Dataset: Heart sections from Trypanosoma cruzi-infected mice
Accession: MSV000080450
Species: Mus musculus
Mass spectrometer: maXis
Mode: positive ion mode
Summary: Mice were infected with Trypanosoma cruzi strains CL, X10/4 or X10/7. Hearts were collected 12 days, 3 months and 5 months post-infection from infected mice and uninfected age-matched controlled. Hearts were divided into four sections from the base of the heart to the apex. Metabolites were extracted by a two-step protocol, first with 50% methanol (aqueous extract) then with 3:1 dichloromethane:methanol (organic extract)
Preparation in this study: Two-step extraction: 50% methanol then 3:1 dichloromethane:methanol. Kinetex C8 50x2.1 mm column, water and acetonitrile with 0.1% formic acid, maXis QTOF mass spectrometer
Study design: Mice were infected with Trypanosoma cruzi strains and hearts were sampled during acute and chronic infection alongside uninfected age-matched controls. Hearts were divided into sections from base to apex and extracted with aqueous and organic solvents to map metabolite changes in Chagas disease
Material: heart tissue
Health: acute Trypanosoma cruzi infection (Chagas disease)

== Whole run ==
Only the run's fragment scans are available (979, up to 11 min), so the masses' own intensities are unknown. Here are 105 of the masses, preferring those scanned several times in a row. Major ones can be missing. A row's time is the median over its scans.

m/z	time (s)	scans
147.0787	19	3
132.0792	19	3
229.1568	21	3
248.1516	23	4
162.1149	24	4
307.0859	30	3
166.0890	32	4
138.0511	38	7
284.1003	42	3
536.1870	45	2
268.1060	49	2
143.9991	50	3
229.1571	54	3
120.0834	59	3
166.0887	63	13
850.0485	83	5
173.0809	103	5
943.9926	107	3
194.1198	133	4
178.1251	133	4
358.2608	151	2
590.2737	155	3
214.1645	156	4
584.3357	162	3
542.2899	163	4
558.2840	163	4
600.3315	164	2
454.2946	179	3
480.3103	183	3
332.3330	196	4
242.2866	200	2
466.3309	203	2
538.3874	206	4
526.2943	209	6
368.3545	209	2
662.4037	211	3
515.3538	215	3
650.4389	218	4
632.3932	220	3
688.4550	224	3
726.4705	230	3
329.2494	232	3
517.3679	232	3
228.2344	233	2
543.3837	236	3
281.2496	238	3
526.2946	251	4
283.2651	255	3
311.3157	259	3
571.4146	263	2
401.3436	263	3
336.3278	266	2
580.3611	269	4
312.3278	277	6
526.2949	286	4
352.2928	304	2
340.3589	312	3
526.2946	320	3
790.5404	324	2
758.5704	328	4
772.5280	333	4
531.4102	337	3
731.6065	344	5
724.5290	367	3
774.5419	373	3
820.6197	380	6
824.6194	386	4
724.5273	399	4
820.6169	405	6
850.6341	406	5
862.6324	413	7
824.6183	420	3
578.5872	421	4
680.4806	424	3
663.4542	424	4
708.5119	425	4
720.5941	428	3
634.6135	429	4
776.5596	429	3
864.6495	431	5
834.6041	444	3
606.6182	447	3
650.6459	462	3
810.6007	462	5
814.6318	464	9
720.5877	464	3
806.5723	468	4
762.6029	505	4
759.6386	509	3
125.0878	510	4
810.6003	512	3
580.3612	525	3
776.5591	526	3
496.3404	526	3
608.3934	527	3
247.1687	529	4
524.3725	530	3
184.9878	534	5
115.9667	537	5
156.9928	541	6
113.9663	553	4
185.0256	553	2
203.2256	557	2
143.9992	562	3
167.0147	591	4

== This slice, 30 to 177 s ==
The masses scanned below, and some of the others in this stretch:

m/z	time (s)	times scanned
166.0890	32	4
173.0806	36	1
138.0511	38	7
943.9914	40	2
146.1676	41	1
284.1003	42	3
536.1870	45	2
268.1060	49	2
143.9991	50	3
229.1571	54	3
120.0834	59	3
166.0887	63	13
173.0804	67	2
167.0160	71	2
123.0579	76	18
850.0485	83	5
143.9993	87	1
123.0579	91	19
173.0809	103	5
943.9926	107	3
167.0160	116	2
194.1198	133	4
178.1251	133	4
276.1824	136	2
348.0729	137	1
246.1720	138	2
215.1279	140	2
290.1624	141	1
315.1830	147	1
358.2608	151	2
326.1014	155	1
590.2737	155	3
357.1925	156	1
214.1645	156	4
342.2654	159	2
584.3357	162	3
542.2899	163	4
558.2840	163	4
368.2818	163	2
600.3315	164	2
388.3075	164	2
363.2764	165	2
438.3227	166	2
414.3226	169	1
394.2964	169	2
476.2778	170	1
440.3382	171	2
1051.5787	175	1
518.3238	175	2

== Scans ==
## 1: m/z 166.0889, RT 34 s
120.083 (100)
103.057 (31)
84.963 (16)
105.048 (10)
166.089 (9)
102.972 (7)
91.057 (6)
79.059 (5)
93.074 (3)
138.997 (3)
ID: Precursor loses CH2O2 to 120.083. Tentative formulas, best first: C6H16NO2S+, score 0.12. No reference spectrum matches.

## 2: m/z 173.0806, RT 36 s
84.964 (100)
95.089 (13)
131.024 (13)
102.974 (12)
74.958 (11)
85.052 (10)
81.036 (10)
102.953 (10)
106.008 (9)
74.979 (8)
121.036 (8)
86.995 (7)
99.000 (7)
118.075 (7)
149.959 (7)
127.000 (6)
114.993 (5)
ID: Ion formula probably C8H13O4+. A better scan would help confirm this. Much of the strong signal is not assigned to this ion.

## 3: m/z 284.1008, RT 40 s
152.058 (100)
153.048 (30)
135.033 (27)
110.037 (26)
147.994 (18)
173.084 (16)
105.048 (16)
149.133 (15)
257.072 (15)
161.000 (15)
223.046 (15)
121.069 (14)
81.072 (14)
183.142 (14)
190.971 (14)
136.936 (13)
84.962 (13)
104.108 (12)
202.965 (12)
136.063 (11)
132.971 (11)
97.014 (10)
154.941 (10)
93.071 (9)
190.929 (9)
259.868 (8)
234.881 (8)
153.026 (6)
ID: C10H14N5O5+; most likely C10H13N5O5 as [M+H]+. No structure assigned. Confidence 0.84.
Structure candidates for C10H13N5O5 [M+H]+, most likely first:
  0.26 Guanosine, Nc1nc2c(ncn2C2OC(CO)C(O)C2O)c(=O)[nH]1
  0.03 Nc1c2ncn(C3OC(CO)C(O)C3O)c2nc[n+]1[O-]
  0.71 not listed
Peak assignments:
  93.071: C7H9+
  173.084: C9H9N4+
  223.046: C8H7N4O4+ loss of C2H7NO

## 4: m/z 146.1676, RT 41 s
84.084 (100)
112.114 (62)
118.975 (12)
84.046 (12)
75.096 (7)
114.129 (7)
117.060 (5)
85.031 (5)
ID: Small ions: 114.129 C7H16N+. No formula scored well. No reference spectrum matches.

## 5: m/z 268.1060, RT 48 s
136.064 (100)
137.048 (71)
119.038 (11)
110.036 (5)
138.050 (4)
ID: [M+H]+ of C10H13N5O4, probably Adenosine, Nc1ncnc2c1ncn2C1OC(CO)C(O)C1O. Confidence 0.83.
Structure candidates for C10H13N5O4 [M+H]+, most likely first:
  0.83 Adenosine, Nc1ncnc2c1ncn2C1OC(CO)C(O)C1O
  0.17 not listed
Peak assignments:
  110.036: C4H4N3O+

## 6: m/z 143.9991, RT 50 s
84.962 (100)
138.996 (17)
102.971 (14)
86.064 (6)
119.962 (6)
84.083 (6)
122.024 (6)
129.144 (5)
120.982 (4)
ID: Reads as inorganic or metal-containing ion. Confidence 0.80.

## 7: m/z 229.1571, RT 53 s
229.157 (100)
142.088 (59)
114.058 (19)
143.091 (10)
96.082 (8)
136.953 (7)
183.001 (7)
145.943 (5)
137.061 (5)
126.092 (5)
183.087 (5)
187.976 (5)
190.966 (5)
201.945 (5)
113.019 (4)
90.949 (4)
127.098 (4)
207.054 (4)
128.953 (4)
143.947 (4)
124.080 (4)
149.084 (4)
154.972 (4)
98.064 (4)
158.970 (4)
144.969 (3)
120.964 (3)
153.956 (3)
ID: Tentatively Tmap, CC(C(=O)N1CCCC1C(=O)[O-])[N+](C)(C)C (C11H21N2O3, [M]+). A better scan would help confirm this. Confidence 0.63.
Structure candidates for C11H20N2O3 [M]+, most likely first:
  0.63 Tmap, CC(C(=O)N1CCCC1C(=O)[O-])[N+](C)(C)C
  0.37 not listed
Peak assignments:
  96.082: C6H10N+
  126.092: C7H12NO+
  137.061: C8H9O2+
  142.088: C7H12NO2+ loss of C4H9NO
  229.157: C11H21N2O3+ (precursor)

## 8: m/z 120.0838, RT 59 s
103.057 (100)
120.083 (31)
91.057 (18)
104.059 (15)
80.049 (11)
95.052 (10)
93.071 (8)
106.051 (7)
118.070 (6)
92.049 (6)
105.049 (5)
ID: The ion is C5H14NS+. A better scan would help confirm this. Confidence 0.98.
Peak assignments:
  91.057: C4H11S+ loss of CH3N
  103.057: C5H11S+ loss of NH3
  120.083: C5H14NS+ (precursor)

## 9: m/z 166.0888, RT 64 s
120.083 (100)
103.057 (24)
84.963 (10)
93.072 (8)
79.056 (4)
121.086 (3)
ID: Precursor loses CH2O2 to 120.083. Tentative formulas, best first: C6H16NO2S+, score 0.23. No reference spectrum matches.

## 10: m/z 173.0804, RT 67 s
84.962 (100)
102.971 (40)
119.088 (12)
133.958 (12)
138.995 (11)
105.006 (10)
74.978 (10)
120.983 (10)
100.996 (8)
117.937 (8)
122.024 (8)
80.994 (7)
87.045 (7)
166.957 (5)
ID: Reads as inorganic or metal-containing ion. Confidence 0.80.

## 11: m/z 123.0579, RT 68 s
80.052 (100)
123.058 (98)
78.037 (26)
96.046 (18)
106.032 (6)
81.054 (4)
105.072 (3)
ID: Precursor loses HCN to 96.046, HNCO to 80.052, CH3NO to 78.037. Small ions: 96.046 C5H6NO+. No formula scored well. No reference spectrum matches.

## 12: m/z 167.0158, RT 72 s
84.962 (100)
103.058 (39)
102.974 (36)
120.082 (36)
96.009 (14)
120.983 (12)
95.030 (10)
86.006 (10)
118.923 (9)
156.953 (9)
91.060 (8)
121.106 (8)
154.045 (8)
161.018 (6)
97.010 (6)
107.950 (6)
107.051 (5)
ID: Reads as inorganic or metal-containing ion. A better scan would help confirm this. Confidence 0.51.

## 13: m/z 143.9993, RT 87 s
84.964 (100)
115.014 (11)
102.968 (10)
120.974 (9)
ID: Reads as inorganic or metal-containing ion. A better scan would help confirm this. Confidence 0.77.

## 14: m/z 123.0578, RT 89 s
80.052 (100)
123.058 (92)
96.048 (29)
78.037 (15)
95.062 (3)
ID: Precursor loses HCN to 96.048, HNCO to 80.052, CH3NO to 78.037. No formula scored well. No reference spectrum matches.

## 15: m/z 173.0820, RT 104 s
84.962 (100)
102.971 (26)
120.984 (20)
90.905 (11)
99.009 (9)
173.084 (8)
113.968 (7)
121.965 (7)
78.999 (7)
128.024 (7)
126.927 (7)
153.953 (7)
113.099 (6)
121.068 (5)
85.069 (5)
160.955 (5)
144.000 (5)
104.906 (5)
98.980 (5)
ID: Reads as inorganic or metal-containing ion. A better scan would help confirm this. Confidence 0.71.

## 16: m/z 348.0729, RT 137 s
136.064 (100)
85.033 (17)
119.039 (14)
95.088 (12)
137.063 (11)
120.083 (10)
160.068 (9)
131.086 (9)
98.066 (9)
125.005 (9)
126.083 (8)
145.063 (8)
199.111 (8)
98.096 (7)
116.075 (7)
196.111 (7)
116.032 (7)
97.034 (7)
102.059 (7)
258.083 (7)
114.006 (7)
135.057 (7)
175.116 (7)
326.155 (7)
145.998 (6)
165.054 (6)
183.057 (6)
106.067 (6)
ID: C10H15N5O7P+; most likely C10H14N5O7P as [M+H]+. No structure assigned. Confidence 0.84.
Structure candidates for C10H14N5O7P [M+H]+, most likely first:
  0.10 3'-AMP, Nc1ncnc2c1ncn2C1OC(CO)C(OP(=O)(O)O)C1O
  0.07 2'-Adenylic acid, Nc1ncnc2c1ncn2C1OC(CO)C(O)C1OP(=O)(O)O
  0.04 adenosine 5'-monophosphate, Nc1ncnc2c1ncn2C1OC(COP(=O)(O)O)C(O)C1O
  0.79 not listed
Peak assignments:
  98.096: C6H12N+
  106.067: C7H8N+

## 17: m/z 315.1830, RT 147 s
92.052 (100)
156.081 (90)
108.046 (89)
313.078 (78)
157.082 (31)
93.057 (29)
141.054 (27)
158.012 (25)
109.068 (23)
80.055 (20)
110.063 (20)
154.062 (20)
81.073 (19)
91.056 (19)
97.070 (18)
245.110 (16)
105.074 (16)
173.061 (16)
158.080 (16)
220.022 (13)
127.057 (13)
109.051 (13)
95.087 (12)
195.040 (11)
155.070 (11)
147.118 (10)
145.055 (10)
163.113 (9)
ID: Small ions: 95.087 C7H11+. No formula scored well. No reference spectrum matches.

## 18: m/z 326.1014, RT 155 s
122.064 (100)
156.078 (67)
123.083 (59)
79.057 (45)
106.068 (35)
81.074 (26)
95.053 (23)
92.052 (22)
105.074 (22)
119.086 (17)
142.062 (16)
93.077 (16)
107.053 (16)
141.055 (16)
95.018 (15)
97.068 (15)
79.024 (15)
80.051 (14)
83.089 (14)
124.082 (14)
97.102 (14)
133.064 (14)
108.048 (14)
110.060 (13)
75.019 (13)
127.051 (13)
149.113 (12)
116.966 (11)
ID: Small ions: 97.102 C7H13+, 80.051 C5H6N+. No formula scored well. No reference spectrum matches.

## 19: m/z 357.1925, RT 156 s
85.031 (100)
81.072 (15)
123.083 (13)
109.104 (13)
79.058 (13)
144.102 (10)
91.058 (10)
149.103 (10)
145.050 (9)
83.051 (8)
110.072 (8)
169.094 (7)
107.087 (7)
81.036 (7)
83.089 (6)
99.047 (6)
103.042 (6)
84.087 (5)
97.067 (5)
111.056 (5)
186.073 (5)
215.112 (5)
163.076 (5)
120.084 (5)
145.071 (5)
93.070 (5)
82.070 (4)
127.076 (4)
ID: Small ions: 111.056 C5H7N2O+, 107.087 C8H11+, 97.067 C6H9O+, 81.072 C6H9+. No formula scored well. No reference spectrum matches.

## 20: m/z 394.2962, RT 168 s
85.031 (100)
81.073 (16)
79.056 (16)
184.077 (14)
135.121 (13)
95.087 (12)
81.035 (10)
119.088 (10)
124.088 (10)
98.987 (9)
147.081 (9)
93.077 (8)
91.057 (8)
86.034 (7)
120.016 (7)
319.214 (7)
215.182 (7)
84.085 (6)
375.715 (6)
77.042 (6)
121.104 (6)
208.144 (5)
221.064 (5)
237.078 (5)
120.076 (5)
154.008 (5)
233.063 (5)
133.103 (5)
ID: The ion is C23H40NO4+. Much of the strong signal is not assigned to this ion.

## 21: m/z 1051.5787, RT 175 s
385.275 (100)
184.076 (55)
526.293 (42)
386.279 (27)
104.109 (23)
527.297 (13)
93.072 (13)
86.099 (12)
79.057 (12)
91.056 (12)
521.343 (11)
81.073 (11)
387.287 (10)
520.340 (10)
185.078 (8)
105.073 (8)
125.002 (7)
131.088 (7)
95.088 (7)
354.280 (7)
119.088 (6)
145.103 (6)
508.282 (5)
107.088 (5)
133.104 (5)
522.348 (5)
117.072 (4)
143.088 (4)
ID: Ion formula probably C54H89N2O14P2+. Confidence 0.81.
Peak assignments:
  117.072: C9H9+
  145.103: C11H13+

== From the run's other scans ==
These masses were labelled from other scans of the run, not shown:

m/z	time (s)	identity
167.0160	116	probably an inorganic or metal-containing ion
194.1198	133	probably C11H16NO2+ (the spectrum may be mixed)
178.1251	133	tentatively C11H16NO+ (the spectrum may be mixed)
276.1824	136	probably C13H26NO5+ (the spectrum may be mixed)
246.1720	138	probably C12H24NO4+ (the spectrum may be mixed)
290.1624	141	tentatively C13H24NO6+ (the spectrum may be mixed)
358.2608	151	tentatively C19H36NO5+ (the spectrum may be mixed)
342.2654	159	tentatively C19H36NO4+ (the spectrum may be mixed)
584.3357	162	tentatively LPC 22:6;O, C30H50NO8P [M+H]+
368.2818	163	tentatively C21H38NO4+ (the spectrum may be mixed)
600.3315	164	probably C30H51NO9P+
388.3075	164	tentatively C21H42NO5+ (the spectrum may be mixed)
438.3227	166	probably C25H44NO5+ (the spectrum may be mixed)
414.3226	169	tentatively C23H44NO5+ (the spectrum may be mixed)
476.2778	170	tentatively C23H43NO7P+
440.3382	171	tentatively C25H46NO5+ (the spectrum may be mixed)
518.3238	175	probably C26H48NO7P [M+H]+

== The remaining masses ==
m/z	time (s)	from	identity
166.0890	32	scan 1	not assigned
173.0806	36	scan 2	tentatively C8H13O4+ (the spectrum may be mixed)
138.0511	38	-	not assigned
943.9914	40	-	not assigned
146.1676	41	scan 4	not assigned
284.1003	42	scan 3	probably C10H13N5O5 [M+H]+
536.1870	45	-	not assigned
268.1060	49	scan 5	likely Adenosine, C10H13N5O4 [M+H]+
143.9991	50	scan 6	probably an inorganic or metal-containing ion
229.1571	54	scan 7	tentatively Tmap, C11H21N2O3 [M]+
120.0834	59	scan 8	probably C5H14NS+
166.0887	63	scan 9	not assigned
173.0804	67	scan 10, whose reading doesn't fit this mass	not assigned
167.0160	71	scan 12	probably an inorganic or metal-containing ion
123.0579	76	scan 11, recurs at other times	not assigned (perhaps background, or a peak's tail)
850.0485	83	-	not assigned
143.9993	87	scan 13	probably an inorganic or metal-containing ion
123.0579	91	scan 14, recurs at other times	not assigned (perhaps background, or a peak's tail)
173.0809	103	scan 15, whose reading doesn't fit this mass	not assigned
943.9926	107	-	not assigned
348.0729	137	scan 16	probably C10H14N5O7P [M+H]+
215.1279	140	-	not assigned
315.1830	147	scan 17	not assigned
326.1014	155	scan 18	not assigned
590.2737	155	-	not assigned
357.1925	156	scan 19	not assigned
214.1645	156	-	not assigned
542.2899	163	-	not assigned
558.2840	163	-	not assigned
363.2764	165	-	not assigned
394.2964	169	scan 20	probably C23H40NO4+ (the spectrum may be mixed)
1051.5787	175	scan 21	tentatively C54H89N2O14P2+